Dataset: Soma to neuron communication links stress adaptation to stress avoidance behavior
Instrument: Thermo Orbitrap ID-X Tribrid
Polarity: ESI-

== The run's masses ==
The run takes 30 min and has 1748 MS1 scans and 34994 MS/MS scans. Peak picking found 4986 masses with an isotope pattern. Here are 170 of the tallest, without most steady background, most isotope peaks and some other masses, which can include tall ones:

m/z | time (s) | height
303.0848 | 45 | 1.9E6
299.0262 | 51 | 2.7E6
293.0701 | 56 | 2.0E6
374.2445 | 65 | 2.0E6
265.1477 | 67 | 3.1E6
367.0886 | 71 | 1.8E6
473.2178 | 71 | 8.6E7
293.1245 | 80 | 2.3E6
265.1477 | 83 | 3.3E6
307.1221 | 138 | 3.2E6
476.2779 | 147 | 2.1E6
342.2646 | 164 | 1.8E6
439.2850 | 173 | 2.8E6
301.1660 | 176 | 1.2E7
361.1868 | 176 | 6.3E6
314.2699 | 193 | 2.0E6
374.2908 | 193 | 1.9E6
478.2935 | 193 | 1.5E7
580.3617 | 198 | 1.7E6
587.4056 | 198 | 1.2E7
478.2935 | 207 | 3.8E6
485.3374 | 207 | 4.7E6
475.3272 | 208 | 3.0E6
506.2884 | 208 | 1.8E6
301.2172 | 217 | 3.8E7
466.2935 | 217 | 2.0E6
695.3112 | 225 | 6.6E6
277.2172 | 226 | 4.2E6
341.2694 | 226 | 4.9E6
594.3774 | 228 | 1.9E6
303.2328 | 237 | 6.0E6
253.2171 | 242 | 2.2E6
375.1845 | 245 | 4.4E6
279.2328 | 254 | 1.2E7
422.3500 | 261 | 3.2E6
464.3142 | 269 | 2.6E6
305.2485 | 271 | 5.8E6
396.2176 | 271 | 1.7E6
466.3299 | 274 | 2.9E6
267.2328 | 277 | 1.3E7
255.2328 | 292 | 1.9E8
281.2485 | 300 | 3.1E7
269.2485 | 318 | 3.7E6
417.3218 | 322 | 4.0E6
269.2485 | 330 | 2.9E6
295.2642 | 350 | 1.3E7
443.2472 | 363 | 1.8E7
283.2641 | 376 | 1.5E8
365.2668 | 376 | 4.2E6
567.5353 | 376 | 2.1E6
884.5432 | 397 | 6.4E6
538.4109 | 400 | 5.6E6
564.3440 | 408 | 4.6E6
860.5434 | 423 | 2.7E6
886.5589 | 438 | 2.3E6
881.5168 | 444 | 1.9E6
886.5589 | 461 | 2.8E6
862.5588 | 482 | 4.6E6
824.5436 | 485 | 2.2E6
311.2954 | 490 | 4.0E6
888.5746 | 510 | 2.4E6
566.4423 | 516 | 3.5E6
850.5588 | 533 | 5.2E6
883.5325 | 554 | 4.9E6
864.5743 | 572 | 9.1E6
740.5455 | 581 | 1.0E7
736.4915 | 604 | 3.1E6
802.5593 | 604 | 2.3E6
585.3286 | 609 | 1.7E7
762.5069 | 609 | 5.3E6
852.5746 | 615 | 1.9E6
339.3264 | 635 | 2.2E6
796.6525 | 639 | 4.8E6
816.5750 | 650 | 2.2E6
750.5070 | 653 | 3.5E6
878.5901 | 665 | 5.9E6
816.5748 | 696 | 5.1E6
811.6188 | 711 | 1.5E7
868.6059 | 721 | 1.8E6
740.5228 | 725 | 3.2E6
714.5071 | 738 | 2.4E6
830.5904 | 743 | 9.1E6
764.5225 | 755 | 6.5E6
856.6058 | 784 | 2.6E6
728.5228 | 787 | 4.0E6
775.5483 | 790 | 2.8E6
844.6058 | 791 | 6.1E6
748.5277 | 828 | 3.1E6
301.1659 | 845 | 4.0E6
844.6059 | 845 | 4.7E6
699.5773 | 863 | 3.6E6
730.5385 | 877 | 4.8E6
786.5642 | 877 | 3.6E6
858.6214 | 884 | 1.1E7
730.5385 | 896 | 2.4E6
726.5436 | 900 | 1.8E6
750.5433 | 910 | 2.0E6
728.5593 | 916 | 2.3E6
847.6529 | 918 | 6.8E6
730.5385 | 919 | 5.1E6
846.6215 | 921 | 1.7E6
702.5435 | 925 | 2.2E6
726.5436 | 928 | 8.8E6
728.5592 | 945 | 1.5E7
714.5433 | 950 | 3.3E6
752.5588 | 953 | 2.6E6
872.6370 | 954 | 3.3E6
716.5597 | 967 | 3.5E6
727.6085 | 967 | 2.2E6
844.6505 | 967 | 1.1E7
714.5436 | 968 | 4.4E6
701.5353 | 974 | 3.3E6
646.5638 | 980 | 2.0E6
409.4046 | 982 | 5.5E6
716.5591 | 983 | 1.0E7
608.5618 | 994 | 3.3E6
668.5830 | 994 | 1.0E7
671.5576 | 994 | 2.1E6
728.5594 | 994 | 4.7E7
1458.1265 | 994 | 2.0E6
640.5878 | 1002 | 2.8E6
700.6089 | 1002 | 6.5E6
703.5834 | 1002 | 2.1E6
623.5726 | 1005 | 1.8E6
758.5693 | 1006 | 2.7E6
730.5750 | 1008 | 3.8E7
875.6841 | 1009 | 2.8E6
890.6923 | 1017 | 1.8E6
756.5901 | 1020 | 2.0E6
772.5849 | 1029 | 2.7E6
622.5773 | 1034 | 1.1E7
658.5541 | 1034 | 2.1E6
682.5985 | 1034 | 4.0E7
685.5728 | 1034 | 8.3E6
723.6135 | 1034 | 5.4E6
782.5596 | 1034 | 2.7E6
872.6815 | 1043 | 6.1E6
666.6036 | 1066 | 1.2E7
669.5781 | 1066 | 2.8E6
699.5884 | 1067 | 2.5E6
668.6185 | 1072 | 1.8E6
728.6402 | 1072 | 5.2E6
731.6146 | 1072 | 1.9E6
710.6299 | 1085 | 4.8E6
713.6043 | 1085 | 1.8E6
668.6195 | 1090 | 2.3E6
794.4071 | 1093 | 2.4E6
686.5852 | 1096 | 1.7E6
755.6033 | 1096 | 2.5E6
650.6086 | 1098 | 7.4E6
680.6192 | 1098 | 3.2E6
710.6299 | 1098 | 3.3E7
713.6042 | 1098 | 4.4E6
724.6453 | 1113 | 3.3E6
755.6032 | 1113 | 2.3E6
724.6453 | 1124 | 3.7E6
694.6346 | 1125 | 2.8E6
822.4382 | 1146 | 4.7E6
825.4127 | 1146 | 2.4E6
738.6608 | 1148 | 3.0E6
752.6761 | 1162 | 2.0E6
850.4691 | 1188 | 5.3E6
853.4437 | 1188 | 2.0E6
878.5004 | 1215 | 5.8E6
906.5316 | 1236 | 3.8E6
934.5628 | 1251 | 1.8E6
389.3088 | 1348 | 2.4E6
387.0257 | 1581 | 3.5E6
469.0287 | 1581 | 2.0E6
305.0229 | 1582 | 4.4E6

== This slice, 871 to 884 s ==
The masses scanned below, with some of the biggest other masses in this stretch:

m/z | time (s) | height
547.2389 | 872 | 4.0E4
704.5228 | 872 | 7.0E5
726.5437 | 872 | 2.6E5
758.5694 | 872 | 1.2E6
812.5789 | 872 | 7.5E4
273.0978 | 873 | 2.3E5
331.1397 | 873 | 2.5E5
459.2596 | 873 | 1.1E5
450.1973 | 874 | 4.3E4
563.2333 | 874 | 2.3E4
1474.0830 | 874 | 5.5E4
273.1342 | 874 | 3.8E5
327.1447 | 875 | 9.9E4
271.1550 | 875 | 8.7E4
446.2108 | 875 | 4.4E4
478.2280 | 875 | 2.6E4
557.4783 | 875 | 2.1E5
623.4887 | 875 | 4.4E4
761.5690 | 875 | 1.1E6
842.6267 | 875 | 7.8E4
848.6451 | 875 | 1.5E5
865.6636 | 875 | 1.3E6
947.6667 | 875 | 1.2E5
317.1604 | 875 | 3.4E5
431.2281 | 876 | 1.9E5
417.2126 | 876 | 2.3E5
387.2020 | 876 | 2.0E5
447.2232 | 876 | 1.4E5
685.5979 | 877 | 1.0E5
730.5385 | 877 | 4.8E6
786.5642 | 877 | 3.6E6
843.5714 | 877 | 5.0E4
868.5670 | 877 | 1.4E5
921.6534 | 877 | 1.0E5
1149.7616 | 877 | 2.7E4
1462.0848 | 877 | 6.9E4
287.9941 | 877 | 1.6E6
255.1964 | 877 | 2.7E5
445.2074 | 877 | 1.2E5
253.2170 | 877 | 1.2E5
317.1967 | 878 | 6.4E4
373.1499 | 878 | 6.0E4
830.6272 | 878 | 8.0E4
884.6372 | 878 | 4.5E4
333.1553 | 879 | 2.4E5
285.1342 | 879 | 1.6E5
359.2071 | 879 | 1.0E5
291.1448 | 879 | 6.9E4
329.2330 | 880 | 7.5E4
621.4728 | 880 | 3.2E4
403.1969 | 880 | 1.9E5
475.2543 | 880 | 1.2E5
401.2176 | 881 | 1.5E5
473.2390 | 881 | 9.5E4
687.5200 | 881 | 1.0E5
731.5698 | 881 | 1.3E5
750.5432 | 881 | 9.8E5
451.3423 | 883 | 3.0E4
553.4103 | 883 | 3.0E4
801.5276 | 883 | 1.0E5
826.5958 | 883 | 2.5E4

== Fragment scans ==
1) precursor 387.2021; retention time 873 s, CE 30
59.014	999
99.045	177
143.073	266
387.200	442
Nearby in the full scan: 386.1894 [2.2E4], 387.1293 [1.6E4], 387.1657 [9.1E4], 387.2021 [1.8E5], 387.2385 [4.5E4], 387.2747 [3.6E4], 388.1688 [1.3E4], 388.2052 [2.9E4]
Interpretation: Ion formula probably C19H31O8-. Estimated probability 0.82. The spectrum may be mixed.
Peak assignments: 387.200 = C19H31O8- precursor; 99.045 = C5H7O2-; 59.014 = C2H3O2-

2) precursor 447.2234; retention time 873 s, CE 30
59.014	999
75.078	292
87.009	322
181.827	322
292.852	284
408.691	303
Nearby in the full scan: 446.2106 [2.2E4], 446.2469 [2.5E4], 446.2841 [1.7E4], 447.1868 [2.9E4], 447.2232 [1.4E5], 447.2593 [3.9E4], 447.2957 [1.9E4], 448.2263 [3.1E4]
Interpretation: Ion formula probably C21H35O10-. Estimated probability 0.78.
Peak assignments: 87.009 = C3H3O3-; 59.014 = C2H3O2-

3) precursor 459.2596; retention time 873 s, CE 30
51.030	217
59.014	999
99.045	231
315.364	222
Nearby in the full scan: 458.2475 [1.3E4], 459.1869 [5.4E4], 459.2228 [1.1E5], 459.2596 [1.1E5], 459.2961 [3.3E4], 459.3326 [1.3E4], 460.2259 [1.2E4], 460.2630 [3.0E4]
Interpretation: Ion formula C23H39O9-; adduct and structure open. This scan alone may not settle the call. Estimated probability 0.91. The spectrum may be mixed.
Peak assignments: 99.045 = C5H7O2-; 59.014 = C2H3O2-

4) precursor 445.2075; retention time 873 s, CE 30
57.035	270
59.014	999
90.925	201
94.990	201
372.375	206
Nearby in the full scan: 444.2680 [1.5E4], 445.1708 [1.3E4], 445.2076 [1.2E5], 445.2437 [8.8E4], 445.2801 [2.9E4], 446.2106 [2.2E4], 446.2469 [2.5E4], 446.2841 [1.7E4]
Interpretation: Ion formula probably C21H33O10-. This scan alone may not settle the call. Estimated probability 0.77. The spectrum may be mixed.
Peak assignments: 59.014 = C2H3O2-; 57.035 = C3H5O-

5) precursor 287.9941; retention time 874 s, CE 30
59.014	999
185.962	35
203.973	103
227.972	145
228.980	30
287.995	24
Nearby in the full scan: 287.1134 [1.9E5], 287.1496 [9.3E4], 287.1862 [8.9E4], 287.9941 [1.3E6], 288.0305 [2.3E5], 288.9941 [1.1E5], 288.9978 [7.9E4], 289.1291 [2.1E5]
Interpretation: Tentative formulas, best first: C8H8N3O5P2-, score 0.41.

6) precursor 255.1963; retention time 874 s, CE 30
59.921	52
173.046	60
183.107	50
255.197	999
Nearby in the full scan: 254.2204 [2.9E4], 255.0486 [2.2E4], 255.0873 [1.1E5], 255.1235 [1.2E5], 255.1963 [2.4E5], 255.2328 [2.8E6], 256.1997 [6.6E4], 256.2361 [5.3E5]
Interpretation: Ion formula C15H27O3-; adduct and structure open. This scan alone may not settle the call. The spectrum may be mixed.

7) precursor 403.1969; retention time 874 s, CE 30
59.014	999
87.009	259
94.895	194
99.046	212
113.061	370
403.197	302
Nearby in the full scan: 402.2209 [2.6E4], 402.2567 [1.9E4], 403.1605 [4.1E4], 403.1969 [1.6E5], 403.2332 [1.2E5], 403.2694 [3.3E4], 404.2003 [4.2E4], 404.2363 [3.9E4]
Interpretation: Ion formula probably C19H31O9-. Estimated probability 0.89. The spectrum may be mixed.
Peak assignments: 403.197 = C19H31O9- precursor; 113.061 = C6H9O2-; 99.046 = C5H7O2-; 87.009 = C3H3O3-; 59.014 = C2H3O2-

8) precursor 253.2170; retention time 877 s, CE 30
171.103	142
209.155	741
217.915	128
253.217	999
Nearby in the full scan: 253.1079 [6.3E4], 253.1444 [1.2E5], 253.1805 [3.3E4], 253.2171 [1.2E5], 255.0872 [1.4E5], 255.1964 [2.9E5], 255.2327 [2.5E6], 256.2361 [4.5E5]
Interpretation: Ion formula C16H29O2-; adduct and structure open. May be an in-source fragment. Estimated probability 1.00.
Peak assignments: 253.217 = C16H29O2- precursor; 209.155 = C13H21O2-

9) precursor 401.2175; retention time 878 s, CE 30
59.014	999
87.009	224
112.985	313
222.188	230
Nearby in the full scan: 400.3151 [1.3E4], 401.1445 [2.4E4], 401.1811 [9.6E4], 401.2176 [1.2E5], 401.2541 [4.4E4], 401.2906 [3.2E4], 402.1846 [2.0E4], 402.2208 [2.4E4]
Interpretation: Ion formula C20H33O8-; adduct and structure open. Estimated probability 0.97.
Peak assignments: 87.009 = C3H3O3-; 59.014 = C2H3O2-

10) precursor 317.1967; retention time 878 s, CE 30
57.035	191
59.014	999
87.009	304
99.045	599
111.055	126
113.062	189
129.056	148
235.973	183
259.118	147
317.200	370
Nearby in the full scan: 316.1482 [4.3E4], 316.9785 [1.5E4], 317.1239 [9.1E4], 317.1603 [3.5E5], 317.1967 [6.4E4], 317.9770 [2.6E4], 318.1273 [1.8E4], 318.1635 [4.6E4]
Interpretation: Ion formula C16H29O6-; adduct and structure open. Estimated probability 0.98.
Peak assignments: 317.200 = C16H29O6- precursor; 259.118 = C12H19O6-; 129.056 = C6H9O3-; 113.062 = C6H9O2-; 99.045 = C5H7O2-; 87.009 = C3H3O3-; 59.014 = C2H3O2-; 57.035 = C3H5O-

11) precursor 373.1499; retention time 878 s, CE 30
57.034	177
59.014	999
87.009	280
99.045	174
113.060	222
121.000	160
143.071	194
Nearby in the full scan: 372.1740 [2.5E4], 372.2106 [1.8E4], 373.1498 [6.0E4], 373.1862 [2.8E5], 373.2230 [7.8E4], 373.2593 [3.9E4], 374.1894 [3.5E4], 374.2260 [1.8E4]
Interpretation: Ion formula C17H25O9-; adduct and structure open. This scan alone may not settle the call. Estimated probability 0.94. The spectrum may be mixed.
Peak assignments: 143.071 = C7H11O3-; 113.060 = C6H9O2-; 99.045 = C5H7O2-; 87.009 = C3H3O3-; 59.014 = C2H3O2-; 57.034 = C3H5O-

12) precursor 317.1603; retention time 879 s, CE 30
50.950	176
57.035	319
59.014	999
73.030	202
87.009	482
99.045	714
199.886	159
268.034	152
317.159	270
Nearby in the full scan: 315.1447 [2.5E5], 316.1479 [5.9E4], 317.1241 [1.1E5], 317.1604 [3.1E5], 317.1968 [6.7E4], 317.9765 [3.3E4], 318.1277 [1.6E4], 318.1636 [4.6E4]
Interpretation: Ion formula C15H25O7-; adduct and structure open. Estimated probability 0.92.
Peak assignments: 317.159 = C15H25O7- precursor; 99.045 = C5H7O2-; 87.009 = C3H3O3-; 73.030 = C3H5O2-; 59.014 = C2H3O2-; 57.035 = C3H5O-

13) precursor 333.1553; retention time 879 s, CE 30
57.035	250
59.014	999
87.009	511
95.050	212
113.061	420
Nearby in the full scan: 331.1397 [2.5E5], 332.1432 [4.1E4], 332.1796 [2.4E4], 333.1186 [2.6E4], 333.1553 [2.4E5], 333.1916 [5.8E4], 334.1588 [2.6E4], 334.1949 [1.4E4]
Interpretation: Ion formula C15H25O8-; adduct and structure open. Estimated probability 0.98.
Peak assignments: 113.061 = C6H9O2-; 95.050 = C6H7O-; 87.009 = C3H3O3-; 59.014 = C2H3O2-; 57.035 = C3H5O-

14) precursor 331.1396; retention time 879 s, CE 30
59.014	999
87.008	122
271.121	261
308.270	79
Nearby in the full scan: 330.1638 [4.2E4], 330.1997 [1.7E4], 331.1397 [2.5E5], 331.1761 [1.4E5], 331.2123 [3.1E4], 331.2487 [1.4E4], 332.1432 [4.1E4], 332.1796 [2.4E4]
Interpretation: Ion formula C15H23O8-; adduct and structure open. Estimated probability 0.99.
Peak assignments: 87.008 = C3H3O3-; 59.014 = C2H3O2-

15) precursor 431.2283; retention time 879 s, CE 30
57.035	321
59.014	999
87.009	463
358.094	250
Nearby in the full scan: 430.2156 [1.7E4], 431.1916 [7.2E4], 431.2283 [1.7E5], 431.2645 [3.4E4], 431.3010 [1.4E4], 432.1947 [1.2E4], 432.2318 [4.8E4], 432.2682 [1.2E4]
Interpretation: Ion formula C21H35O9-; adduct and structure open. Estimated probability 0.92.
Peak assignments: 87.009 = C3H3O3-; 59.014 = C2H3O2-; 57.035 = C3H5O-

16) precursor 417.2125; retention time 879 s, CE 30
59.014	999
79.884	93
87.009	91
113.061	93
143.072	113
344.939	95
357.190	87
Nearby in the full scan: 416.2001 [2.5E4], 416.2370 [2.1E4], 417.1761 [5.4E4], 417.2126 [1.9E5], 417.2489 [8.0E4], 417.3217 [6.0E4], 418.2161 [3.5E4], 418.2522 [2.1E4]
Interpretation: Ion formula C20H33O9-; adduct and structure open. Estimated probability 0.97.
Peak assignments: 113.061 = C6H9O2-; 87.009 = C3H3O3-; 59.014 = C2H3O2-

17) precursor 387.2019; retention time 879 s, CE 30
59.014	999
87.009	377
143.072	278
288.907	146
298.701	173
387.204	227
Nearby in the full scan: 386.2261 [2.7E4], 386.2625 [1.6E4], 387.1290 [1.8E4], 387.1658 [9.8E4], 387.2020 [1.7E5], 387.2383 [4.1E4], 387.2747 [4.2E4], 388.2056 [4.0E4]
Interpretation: Ion formula C19H31O8-; adduct and structure open. Estimated probability 0.93.
Peak assignments: 387.204 = C19H31O8- precursor; 143.072 = C7H11O3-; 87.009 = C3H3O3-; 59.014 = C2H3O2-

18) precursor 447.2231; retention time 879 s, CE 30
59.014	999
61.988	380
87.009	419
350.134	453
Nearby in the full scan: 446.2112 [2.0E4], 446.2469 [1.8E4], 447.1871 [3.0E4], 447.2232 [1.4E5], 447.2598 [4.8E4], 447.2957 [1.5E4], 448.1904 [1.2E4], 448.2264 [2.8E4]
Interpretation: Ion formula C21H35O10-; adduct and structure open. Estimated probability 0.98.
Peak assignments: 87.009 = C3H3O3-; 59.014 = C2H3O2-

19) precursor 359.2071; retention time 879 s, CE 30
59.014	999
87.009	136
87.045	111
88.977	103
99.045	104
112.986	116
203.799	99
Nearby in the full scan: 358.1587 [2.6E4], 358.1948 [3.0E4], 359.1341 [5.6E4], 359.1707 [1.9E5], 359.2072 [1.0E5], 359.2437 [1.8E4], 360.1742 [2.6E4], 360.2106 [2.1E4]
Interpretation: Ion formula C18H31O7-; adduct and structure open. Estimated probability 0.98.
Peak assignments: 99.045 = C5H7O2-; 87.045 = C4H7O2-; 87.009 = C3H3O3-; 59.014 = C2H3O2-

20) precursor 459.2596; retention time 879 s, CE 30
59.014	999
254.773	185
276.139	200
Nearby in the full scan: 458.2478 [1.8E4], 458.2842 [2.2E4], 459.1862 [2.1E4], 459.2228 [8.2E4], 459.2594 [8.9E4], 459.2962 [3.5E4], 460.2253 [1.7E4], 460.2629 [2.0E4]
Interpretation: Ion formula C23H39O9-; adduct and structure open. This scan alone may not settle the call. Estimated probability 0.91. The spectrum may be mixed.
Peak assignments: 59.014 = C2H3O2-

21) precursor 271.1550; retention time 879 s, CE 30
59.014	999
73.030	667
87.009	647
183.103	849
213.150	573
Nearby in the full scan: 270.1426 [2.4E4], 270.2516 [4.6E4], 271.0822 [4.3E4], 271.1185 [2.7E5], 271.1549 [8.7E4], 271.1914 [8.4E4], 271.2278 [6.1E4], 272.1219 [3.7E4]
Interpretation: Ion formula probably C14H23O5-. Estimated probability 0.62. The spectrum may be mixed.
Peak assignments: 213.150 = C12H21O3-; 183.103 = C10H15O3-; 87.009 = C3H3O3-; 73.030 = C3H5O2-; 59.014 = C2H3O2-

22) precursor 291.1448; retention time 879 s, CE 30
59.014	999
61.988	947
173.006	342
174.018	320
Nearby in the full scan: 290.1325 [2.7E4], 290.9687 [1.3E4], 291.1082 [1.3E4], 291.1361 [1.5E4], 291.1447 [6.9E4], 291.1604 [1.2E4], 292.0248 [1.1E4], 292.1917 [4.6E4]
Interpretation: Ion formula C13H23O7-; adduct and structure open. Another ion of the same compound would help confirm this. Estimated probability 0.96.
Peak assignments: 174.018 = C6H6O6-•; 59.014 = C2H3O2-

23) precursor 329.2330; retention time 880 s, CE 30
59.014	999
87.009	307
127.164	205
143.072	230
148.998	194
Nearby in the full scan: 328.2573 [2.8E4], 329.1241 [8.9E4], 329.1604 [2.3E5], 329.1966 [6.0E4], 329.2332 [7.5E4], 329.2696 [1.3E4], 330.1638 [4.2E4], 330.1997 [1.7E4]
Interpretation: Ion formula C18H33O5-; adduct and structure open. Estimated probability 0.98.
Peak assignments: 143.072 = C7H11O3-; 87.009 = C3H3O3-; 59.014 = C2H3O2-

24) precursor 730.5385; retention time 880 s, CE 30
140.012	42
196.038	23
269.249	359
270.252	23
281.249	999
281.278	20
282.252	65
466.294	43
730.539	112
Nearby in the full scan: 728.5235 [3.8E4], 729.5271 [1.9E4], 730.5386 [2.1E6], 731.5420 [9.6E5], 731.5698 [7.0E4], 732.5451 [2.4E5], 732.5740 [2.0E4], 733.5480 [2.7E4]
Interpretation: Fragments are those of a phosphatidylethanolamine. Mass fits PE 17:0_18:1, C40H78NO8P, as [M-H]-.
Peak assignments: 730.539 = C40H77NO8P- precursor; 466.294 = C22H45NO7P-; 281.249 = C18H33O2-; 269.249 = C17H33O2-; 140.012 = C2H7NO4P-

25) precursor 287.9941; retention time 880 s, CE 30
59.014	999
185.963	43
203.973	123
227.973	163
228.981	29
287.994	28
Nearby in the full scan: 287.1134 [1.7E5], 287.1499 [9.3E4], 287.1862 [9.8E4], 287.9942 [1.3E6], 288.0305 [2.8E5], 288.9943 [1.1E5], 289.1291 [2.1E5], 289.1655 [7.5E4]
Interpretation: Neutral losses: C2H4O2 to 227.973.

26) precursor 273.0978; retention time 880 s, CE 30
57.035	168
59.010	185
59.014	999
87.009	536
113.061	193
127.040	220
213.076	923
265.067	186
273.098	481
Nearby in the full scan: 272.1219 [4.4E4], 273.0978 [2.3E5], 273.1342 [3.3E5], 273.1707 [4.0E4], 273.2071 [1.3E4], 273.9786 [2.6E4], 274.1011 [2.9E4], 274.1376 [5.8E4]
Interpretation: Ion formula C12H17O7-; adduct and structure open. Estimated probability 0.96.
Peak assignments: 273.098 = C12H17O7- precursor; 213.076 = C10H13O5-; 127.040 = C6H7O3-; 113.061 = C6H9O2-; 87.009 = C3H3O3-; 59.014 = C2H3O2-; 57.035 = C3H5O-

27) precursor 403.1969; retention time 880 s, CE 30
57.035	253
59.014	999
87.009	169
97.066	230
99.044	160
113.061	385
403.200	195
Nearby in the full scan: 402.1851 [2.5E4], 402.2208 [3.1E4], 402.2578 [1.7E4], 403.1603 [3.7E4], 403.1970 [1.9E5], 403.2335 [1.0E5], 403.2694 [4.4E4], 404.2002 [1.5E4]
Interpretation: Ion formula C19H31O9-; adduct and structure open. Estimated probability 0.99.
Peak assignments: 403.200 = C19H31O9- precursor; 113.061 = C6H9O2-; 99.044 = C5H7O2-; 97.066 = C6H9O-; 87.009 = C3H3O3-; 59.014 = C2H3O2-; 57.035 = C3H5O-

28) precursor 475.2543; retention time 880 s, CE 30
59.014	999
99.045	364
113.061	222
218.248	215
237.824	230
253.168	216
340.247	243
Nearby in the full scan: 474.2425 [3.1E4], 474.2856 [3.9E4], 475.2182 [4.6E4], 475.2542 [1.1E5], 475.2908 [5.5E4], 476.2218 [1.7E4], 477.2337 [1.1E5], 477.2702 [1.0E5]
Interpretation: Ion formula probably C23H39O10-. This scan alone may not settle the call. Estimated probability 0.83.
Peak assignments: 113.061 = C6H9O2-; 99.045 = C5H7O2-; 59.014 = C2H3O2-

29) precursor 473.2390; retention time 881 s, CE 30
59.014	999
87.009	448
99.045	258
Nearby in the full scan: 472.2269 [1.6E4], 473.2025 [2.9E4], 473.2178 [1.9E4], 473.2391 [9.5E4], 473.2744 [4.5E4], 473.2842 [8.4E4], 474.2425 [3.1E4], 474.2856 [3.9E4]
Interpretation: Ion formula probably C23H37O10-. Estimated probability 0.64. The spectrum may be mixed.
Peak assignments: 99.045 = C5H7O2-; 87.009 = C3H3O3-; 59.014 = C2H3O2-

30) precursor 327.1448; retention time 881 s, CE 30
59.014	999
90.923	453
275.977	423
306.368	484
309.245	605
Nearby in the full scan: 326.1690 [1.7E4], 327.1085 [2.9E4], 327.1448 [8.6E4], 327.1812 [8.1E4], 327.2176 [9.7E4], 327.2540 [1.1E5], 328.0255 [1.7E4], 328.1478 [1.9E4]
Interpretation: Ion formula probably C16H23O7-. This scan alone may not settle the call. The spectrum may be mixed.

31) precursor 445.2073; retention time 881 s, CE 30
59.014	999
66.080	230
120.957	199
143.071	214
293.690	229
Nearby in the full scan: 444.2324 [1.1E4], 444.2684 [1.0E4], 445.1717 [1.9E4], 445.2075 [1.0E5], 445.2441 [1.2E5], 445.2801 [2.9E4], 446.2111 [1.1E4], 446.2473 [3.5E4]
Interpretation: Ion formula C21H33O10-; adduct and structure open. This scan alone may not settle the call. Estimated probability 0.96. The spectrum may be mixed.
Peak assignments: 143.071 = C7H11O3-; 59.014 = C2H3O2-

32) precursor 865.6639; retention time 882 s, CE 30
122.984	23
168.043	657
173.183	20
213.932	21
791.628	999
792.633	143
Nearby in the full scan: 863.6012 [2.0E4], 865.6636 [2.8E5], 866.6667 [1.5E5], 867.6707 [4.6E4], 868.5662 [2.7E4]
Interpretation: A weak lead: SM 39:0;O4, C44H91N2O8P, [M+CH3COO]-. Estimated probability 0.75.
Peak assignments: 791.628 = C43H88N2O8P-; 168.043 = C4H11NO4P-

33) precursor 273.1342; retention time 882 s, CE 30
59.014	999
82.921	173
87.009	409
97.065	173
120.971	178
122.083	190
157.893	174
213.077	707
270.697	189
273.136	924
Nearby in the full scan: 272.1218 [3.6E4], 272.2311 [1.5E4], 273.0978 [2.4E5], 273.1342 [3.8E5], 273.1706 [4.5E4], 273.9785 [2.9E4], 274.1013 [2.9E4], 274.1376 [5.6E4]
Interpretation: Ion formula C13H21O6-; adduct and structure open. This scan alone may not settle the call. Estimated probability 0.97.
Peak assignments: 273.136 = C13H21O6- precursor; 213.077 = C10H13O5-; 97.065 = C6H9O-; 87.009 = C3H3O3-; 59.014 = C2H3O2-

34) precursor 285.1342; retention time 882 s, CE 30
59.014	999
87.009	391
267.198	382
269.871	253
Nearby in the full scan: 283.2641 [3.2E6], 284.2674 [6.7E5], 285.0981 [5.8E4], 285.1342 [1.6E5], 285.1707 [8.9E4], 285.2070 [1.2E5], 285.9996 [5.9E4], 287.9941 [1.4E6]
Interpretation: Ion formula probably C14H21O6-. Estimated probability 0.88. The spectrum may be mixed.
Peak assignments: 87.009 = C3H3O3-; 59.014 = C2H3O2-

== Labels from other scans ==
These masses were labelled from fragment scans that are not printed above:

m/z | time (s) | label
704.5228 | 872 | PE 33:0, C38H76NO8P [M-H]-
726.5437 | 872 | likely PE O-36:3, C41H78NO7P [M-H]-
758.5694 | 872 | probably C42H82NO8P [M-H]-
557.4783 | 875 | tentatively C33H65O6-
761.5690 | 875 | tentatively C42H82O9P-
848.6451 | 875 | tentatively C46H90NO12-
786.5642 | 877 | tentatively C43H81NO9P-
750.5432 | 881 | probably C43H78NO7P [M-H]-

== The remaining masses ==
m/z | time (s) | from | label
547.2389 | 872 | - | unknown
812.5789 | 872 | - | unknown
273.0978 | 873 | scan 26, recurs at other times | C12H17O7- (perhaps background, or a peak's tail)
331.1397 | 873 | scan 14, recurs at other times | C15H23O8- (perhaps background, or a peak's tail)
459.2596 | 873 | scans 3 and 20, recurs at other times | probably C23H39O9- (the spectrum may be mixed) (perhaps background, or a peak's tail)
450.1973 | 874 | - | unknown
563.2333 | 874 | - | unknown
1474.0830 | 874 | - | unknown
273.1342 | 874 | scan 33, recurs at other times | probably C13H21O6- (perhaps background, or a peak's tail)
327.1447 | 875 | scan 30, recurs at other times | tentatively C16H23O7- (the spectrum may be mixed) (perhaps background, or a peak's tail)
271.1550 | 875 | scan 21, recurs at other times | tentatively C14H23O5- (the spectrum may be mixed) (perhaps background, or a peak's tail)
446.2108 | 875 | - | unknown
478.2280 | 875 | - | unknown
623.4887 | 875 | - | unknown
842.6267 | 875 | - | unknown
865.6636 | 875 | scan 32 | tentatively SM 39:0;O4, C44H91N2O8P [M+CH3COO]-
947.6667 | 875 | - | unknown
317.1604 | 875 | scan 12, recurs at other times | C15H25O7- (perhaps background, or a peak's tail)
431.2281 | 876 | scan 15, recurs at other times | C21H35O9- (perhaps background, or a peak's tail)
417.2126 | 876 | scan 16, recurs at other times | C20H33O9- (perhaps background, or a peak's tail)
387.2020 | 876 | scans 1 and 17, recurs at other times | tentatively C19H31O8- (the spectrum may be mixed) (perhaps background, or a peak's tail)
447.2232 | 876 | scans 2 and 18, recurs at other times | tentatively C21H35O10- (perhaps background, or a peak's tail)
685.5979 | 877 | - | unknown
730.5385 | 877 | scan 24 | PE 17:0_18:1, C40H78NO8P [M-H]-
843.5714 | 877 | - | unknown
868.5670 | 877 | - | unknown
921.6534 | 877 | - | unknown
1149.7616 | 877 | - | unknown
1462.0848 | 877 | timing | probably [2M-H]- of the molecule that gives 730.5385 (PE 17:0_18:1)
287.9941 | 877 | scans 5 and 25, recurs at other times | unknown (perhaps background, or a peak's tail)
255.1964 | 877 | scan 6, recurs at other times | probably C15H27O3- (the spectrum may be mixed) (perhaps background, or a peak's tail)
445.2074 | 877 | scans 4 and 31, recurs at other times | tentatively C21H33O10- (the spectrum may be mixed) (perhaps background, or a peak's tail)
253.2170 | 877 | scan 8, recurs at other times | C16H29O2- (perhaps background, or a peak's tail)
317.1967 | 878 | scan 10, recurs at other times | C16H29O6- (perhaps background, or a peak's tail)
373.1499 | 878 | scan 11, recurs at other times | probably C17H25O9- (the spectrum may be mixed) (perhaps background, or a peak's tail)
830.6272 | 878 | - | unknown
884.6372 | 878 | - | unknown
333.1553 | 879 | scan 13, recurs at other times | C15H25O8- (perhaps background, or a peak's tail)
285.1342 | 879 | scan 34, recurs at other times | tentatively C14H21O6- (the spectrum may be mixed) (perhaps background, or a peak's tail)
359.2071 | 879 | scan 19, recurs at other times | C18H31O7- (perhaps background, or a peak's tail)
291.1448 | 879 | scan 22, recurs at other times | probably C13H23O7- (perhaps background, or a peak's tail)
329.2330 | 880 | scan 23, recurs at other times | C18H33O5- (perhaps background, or a peak's tail)
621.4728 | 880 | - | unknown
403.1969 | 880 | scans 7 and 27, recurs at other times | tentatively C19H31O9- (the spectrum may be mixed) (perhaps background, or a peak's tail)
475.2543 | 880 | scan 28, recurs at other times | tentatively C23H39O10- (perhaps background, or a peak's tail)
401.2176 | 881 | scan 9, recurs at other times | C20H33O8- (perhaps background, or a peak's tail)
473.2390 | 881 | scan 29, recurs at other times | tentatively C23H37O10- (the spectrum may be mixed) (perhaps background, or a peak's tail)
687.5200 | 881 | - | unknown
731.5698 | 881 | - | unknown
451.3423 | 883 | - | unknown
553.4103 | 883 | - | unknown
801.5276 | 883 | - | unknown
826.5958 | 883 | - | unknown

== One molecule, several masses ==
- At 877 s, 2 masses probably come from one molecule, PE 17:0_18:1 (C40H78NO8P): 730.5385 [M-H]- and 1462.0848 [2M-H]-.